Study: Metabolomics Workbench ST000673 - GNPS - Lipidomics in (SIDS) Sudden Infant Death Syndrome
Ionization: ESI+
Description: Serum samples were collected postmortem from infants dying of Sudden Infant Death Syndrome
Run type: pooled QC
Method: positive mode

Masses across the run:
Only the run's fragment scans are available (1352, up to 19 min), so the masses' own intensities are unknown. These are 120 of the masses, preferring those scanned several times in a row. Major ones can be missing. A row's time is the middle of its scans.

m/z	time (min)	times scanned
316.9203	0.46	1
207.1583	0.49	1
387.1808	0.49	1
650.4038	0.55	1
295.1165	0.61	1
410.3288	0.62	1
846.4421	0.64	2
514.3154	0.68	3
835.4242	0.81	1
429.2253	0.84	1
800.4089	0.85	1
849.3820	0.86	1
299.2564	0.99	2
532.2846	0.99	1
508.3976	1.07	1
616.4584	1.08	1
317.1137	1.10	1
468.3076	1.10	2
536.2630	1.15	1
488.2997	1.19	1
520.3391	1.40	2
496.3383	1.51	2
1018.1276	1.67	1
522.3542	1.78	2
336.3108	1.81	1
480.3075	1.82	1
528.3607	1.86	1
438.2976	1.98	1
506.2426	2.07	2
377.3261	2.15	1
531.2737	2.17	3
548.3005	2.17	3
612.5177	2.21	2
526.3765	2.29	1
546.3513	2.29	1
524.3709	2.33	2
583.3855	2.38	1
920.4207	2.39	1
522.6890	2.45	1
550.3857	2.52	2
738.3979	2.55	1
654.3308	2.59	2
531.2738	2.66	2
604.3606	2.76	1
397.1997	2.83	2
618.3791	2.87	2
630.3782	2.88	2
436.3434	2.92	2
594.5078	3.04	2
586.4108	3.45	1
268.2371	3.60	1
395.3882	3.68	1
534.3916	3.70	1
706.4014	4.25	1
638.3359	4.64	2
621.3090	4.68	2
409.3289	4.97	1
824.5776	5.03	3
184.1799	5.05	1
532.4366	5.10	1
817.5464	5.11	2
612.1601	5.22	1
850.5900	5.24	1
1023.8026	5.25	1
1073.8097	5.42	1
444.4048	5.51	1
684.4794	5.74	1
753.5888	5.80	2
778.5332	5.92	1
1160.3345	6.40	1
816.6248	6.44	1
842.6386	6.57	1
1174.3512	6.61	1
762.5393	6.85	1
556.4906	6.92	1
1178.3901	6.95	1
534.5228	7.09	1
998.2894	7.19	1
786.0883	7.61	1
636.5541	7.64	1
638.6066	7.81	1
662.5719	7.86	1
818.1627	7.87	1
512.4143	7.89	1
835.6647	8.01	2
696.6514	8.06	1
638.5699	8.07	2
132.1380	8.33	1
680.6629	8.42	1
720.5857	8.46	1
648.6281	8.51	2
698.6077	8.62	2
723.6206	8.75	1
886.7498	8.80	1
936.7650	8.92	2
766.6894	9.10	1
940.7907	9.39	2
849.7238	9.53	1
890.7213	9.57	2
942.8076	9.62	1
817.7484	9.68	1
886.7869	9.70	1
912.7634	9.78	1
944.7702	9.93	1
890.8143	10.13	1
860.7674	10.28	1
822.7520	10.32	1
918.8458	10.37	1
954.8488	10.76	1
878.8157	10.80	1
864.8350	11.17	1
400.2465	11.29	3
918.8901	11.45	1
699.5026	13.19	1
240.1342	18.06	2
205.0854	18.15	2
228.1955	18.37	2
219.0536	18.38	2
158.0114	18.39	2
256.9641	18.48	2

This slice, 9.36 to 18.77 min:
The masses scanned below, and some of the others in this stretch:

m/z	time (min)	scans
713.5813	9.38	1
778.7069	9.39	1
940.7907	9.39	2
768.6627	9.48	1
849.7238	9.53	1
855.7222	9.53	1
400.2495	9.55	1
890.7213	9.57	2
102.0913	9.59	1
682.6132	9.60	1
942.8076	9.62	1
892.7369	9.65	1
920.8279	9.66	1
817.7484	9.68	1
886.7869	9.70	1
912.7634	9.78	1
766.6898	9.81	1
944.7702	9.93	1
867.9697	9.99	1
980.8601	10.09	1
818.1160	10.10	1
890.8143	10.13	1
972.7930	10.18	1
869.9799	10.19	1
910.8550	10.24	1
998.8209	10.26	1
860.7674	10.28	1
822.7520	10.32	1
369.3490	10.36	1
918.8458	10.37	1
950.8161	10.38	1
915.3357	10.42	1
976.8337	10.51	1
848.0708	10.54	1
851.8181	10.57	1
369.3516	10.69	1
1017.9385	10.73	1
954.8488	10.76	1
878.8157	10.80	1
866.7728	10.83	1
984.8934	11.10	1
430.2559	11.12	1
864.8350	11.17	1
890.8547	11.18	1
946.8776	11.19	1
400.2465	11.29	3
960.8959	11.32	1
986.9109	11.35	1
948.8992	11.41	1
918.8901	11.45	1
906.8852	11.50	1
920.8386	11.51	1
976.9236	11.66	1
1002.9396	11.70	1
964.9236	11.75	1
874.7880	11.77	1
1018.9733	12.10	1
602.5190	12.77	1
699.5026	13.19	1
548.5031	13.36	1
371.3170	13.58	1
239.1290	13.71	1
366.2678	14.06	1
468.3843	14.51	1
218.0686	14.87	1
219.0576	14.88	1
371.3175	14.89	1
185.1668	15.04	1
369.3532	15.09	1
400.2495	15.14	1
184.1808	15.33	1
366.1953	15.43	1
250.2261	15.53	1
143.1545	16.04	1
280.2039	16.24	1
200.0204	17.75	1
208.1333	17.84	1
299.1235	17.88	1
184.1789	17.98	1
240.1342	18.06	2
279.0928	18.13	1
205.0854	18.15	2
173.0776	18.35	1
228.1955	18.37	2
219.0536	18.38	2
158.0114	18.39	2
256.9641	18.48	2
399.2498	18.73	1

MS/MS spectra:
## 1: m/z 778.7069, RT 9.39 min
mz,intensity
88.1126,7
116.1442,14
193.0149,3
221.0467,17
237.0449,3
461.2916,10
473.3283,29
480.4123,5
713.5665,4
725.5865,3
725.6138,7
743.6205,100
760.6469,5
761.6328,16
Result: Low-mass fragments fit 116.1442 C7H18N+, 88.1126 C5H14N+.

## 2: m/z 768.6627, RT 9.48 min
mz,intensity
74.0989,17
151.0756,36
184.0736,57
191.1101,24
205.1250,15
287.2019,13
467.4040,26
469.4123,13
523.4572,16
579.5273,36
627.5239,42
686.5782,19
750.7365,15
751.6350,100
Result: Unassigned.

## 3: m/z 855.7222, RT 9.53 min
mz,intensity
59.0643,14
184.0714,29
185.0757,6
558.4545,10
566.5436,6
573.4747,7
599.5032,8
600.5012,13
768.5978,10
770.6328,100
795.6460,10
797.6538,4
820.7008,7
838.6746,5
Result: Ion formula probably C53H95N2O6+. This ion alone may not settle the call.

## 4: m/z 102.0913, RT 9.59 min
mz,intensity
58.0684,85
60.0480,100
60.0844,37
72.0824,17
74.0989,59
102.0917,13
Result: Ion formula probably C5H12NO+.

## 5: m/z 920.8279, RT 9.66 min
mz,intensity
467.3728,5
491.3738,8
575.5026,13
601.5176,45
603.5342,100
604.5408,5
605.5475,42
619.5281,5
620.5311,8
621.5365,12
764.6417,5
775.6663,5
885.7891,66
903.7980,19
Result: Ion formula probably C57H110NO7+.
Fragment ions: 903.7980 C57H107O7+ (loss of NH3); 885.7891 C57H105O6+ (loss of H2O + NH3); 764.6417 C46H86NO7+; 621.5365 C38H71NO5+•; 619.5281 C39H71O5+; 603.5342 C39H71O4+; 575.5026 C37H67O4+; 491.3738 C30H51O5+; 467.3728 C28H51O5+

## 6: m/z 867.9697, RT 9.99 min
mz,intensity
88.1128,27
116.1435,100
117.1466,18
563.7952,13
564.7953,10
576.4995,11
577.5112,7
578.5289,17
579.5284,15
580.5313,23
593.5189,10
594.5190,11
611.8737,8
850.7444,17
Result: Low-mass fragments fit 116.1435 C7H18N+, 88.1128 C5H14N+.

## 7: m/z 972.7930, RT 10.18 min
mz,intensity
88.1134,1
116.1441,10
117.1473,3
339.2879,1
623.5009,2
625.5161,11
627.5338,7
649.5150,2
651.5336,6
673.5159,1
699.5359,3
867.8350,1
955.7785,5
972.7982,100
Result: Ion formula probably C63H106NO6+. (p = 0.89).
Fragment ions: 972.7982 C63H106NO6+ precursor; 955.7785 C63H103O6+ (loss of NH3); 699.5359 C47H71O4+; 651.5336 C43H71O4+; 627.5338 C41H71O4+; 623.5009 C41H67O4+; 339.2879 C21H39O3+

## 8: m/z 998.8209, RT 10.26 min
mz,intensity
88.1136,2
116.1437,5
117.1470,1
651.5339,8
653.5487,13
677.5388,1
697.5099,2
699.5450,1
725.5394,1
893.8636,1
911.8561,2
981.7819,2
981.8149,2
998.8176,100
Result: Ion formula probably C65H108NO6+. A better scan would help confirm this. (p = 0.68).
Fragment ions: 998.8176 C65H108NO6+ precursor; 981.8149 C65H107NO5+•; 725.5394 C48H71NO4+•; 699.5450 C43H73NO6+•; 697.5099 C46H67NO4+•; 653.5487 C43H73O4+; 651.5339 C43H71O4+

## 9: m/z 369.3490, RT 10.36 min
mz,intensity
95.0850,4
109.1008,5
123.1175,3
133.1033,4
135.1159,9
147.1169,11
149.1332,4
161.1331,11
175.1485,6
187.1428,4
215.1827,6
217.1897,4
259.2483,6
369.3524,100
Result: Tentatively Cholesterol, CC(C)CCCC(C)C1CCC2C3CC=C4CC(O)CCC4(C)C3CCC12C (C27H46O, [M+H-H2O]+).

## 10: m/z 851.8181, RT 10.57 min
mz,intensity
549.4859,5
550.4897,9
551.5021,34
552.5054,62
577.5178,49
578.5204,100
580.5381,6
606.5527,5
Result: Ion formula probably C53H107N2O5+. This ion alone may not settle the call. Much of the strong signal is not assigned to this ion.

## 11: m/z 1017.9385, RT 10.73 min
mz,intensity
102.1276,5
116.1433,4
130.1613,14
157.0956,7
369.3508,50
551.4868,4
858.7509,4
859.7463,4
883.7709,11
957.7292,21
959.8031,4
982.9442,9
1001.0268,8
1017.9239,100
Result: Low-mass fragments fit 116.1433 C7H18N+, 102.1276 C6H16N+.

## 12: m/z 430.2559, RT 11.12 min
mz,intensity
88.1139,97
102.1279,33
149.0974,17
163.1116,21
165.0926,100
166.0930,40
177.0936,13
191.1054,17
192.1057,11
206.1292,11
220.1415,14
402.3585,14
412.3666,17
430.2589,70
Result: Low-mass fragments fit 102.1279 C6H16N+.

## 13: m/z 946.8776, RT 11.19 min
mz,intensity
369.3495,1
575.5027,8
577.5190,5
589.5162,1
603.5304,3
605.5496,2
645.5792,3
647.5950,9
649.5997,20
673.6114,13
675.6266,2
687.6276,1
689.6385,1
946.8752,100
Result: Ion formula probably C60H116NO6+. The call may need more than this one scan. (p = 0.60).
Fragment ions: 946.8752 C60H116NO6+ precursor; 687.6276 C45H83O4+; 675.6266 C44H83O4+; 673.6114 C44H81O4+; 647.5950 C42H79O4+; 645.5792 C42H77O4+; 605.5496 C39H73O4+; 577.5190 C37H69O4+; 575.5027 C37H67O4+

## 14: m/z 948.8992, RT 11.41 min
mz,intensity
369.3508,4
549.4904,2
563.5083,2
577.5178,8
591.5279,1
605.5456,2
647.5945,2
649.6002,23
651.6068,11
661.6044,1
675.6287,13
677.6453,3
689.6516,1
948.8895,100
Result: Formula only (level 4): ion C60H118NO6+; adduct uncertain.
Fragment ions: 948.8895 C60H118NO6+ precursor; 677.6453 C44H85O4+; 675.6287 C44H83O4+; 647.5945 C42H79O4+; 577.5178 C37H69O4+; 549.4904 C35H65O4+; 369.3508 C27H45+

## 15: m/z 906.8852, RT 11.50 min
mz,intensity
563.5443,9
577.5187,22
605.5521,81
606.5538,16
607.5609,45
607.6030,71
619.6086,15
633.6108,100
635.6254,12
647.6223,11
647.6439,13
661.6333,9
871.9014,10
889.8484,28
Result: Ion formula probably C58H116NO5+.

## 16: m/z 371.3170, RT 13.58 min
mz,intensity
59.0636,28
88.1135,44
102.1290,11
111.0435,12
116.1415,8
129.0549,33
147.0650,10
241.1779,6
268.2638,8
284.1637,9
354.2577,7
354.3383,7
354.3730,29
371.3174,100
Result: Ion formula probably C22H43O4+.

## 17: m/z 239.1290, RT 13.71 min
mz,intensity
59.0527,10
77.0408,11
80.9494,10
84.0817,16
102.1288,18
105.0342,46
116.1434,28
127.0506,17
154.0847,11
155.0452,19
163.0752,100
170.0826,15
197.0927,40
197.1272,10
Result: Not annotated.

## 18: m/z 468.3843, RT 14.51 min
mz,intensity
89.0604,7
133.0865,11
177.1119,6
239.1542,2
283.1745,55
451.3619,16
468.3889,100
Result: Low-mass fragments fit 133.0865 C6H13O3+, 89.0604 C4H9O2+. Commonly read as 133.0865 (polyethylene glycol unit), though other structures fit.

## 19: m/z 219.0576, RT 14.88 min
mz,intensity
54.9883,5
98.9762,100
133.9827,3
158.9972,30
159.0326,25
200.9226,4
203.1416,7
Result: Reads as metal adduct ion. (p = 0.50)

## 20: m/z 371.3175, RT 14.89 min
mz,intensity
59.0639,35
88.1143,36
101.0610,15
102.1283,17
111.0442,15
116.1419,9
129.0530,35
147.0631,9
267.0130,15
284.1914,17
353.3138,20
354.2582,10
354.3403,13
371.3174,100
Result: Low-mass fragments fit 111.0442 C6H7O2+, 102.1283 C6H16N+.

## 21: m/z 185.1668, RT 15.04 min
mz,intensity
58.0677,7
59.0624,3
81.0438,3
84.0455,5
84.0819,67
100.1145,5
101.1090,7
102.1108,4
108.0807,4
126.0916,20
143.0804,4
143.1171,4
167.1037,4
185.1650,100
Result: Low-mass fragments fit 126.0916 C7H12NO+.

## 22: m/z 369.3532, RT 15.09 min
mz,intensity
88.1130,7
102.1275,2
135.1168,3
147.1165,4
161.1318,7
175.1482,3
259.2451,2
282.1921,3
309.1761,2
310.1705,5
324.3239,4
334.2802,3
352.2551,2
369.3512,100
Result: Low-mass fragments fit 161.1318 C12H17+, 147.1165 C11H15+, 135.1168 C10H15+, 102.1275 C6H16N+, 88.1130 C5H14N+.

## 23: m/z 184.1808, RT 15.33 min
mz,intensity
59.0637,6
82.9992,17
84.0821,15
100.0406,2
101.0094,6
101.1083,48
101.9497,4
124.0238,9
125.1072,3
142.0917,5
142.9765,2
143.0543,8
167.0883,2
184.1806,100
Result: Ion formula probably C10H22N3+. The call may need more than this one scan.

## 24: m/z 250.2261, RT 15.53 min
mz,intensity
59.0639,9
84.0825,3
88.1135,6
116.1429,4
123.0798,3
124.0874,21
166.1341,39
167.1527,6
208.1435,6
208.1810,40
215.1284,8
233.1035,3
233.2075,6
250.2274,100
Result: Losses from the precursor: C3H6 to 208.1810. Low-mass fragments fit 116.1429 C7H18N+.

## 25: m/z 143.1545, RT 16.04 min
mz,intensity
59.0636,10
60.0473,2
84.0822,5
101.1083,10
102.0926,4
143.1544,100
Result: Likely formula C8H18N2 ([M+H]+, ion C8H19N2+).

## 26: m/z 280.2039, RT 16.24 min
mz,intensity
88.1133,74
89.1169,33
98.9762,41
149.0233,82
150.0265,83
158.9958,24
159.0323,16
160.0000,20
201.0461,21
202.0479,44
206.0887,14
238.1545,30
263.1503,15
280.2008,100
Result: Unknown.

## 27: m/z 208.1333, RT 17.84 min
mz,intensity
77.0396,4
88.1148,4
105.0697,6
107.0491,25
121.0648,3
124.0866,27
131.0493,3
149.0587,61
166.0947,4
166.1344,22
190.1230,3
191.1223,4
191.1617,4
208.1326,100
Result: Composition C12H18NO2+; not identified further.

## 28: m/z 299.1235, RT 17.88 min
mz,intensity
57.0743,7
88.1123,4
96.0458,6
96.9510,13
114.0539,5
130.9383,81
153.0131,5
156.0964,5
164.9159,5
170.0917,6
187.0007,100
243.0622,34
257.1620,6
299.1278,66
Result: Losses from the precursor: C4H8 to 243.0622. Low-mass fragments fit 170.0917 C7H12N3O2+.

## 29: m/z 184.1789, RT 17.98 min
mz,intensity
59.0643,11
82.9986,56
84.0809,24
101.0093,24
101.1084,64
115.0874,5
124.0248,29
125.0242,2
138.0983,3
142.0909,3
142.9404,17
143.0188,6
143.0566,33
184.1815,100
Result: No annotation.

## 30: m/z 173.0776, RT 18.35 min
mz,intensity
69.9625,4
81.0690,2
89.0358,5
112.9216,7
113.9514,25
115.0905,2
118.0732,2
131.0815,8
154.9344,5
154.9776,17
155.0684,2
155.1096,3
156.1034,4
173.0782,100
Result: Low-mass fragments fit 131.0815 C5H11N2O2+.

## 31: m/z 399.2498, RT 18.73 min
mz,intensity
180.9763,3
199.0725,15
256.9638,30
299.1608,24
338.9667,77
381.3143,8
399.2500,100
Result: Composition C18H40O7P+; not identified further.

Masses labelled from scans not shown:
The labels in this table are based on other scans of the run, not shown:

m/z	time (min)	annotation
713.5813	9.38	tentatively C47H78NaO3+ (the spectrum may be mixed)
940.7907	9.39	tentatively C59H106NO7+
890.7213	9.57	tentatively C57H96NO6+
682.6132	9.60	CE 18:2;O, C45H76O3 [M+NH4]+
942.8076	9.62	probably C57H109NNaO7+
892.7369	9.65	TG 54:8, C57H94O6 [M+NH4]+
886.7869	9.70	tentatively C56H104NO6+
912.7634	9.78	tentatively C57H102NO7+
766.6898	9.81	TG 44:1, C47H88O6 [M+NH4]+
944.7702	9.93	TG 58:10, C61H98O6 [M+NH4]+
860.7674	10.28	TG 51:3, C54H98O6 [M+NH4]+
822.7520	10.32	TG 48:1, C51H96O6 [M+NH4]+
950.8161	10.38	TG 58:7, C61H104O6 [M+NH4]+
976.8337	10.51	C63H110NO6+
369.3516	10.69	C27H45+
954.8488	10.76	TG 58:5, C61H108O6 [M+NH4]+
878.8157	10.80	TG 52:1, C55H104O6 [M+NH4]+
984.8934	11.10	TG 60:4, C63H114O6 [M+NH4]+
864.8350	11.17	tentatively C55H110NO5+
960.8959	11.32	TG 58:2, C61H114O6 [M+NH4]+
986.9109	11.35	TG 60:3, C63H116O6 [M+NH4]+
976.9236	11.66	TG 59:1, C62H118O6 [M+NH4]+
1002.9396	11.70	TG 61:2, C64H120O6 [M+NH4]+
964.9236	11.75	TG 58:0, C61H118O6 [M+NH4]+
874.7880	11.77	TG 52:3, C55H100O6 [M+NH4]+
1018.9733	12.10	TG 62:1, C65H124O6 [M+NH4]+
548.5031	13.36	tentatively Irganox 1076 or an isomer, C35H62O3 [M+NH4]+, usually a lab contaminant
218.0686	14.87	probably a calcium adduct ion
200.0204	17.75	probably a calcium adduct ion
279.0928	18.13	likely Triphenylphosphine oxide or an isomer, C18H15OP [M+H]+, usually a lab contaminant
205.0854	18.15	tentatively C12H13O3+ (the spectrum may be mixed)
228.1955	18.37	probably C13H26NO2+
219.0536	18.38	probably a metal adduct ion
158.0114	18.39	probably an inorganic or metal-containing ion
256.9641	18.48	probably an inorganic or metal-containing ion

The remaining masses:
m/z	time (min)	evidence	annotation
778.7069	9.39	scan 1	unknown
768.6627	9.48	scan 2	unknown
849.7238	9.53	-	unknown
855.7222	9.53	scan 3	tentatively C53H95N2O6+
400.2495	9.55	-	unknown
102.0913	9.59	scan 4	tentatively C5H12NO+
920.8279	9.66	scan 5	tentatively C57H110NO7+
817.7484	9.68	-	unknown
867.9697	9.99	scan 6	unknown
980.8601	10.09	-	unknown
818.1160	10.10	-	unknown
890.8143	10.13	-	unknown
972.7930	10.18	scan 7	tentatively C63H106NO6+
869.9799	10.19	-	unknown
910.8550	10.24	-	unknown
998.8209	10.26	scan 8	tentatively C65H108NO6+
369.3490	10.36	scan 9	tentatively Cholesterol, C27H46O [M+H-H2O]+
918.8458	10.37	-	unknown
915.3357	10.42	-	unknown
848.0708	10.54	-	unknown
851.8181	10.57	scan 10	tentatively C53H107N2O5+ (the spectrum may be mixed)
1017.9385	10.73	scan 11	unknown
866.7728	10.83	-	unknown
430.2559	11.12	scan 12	unknown
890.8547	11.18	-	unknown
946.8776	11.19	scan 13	tentatively C60H116NO6+
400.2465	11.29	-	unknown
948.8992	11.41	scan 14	C60H118NO6+
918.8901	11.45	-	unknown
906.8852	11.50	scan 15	tentatively C58H116NO5+
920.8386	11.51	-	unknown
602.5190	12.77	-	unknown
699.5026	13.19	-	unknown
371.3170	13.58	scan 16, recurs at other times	tentatively C22H43O4+ (perhaps background, or a peak's tail)
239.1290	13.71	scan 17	unknown
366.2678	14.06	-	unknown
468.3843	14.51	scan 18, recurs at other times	unknown (perhaps background, or a peak's tail)
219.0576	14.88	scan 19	probably a metal adduct ion
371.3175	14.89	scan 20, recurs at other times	unknown (perhaps background, or a peak's tail)
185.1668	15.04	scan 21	unknown
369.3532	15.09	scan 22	unknown
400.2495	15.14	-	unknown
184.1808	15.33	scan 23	tentatively C10H22N3+
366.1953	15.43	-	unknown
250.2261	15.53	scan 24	unknown
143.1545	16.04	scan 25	probably C8H18N2 [M+H]+
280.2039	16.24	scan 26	unknown
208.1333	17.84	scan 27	probably C12H18NO2+
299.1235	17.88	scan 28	unknown
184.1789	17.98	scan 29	unknown
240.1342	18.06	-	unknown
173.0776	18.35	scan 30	unknown
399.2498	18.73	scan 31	probably C18H40O7P+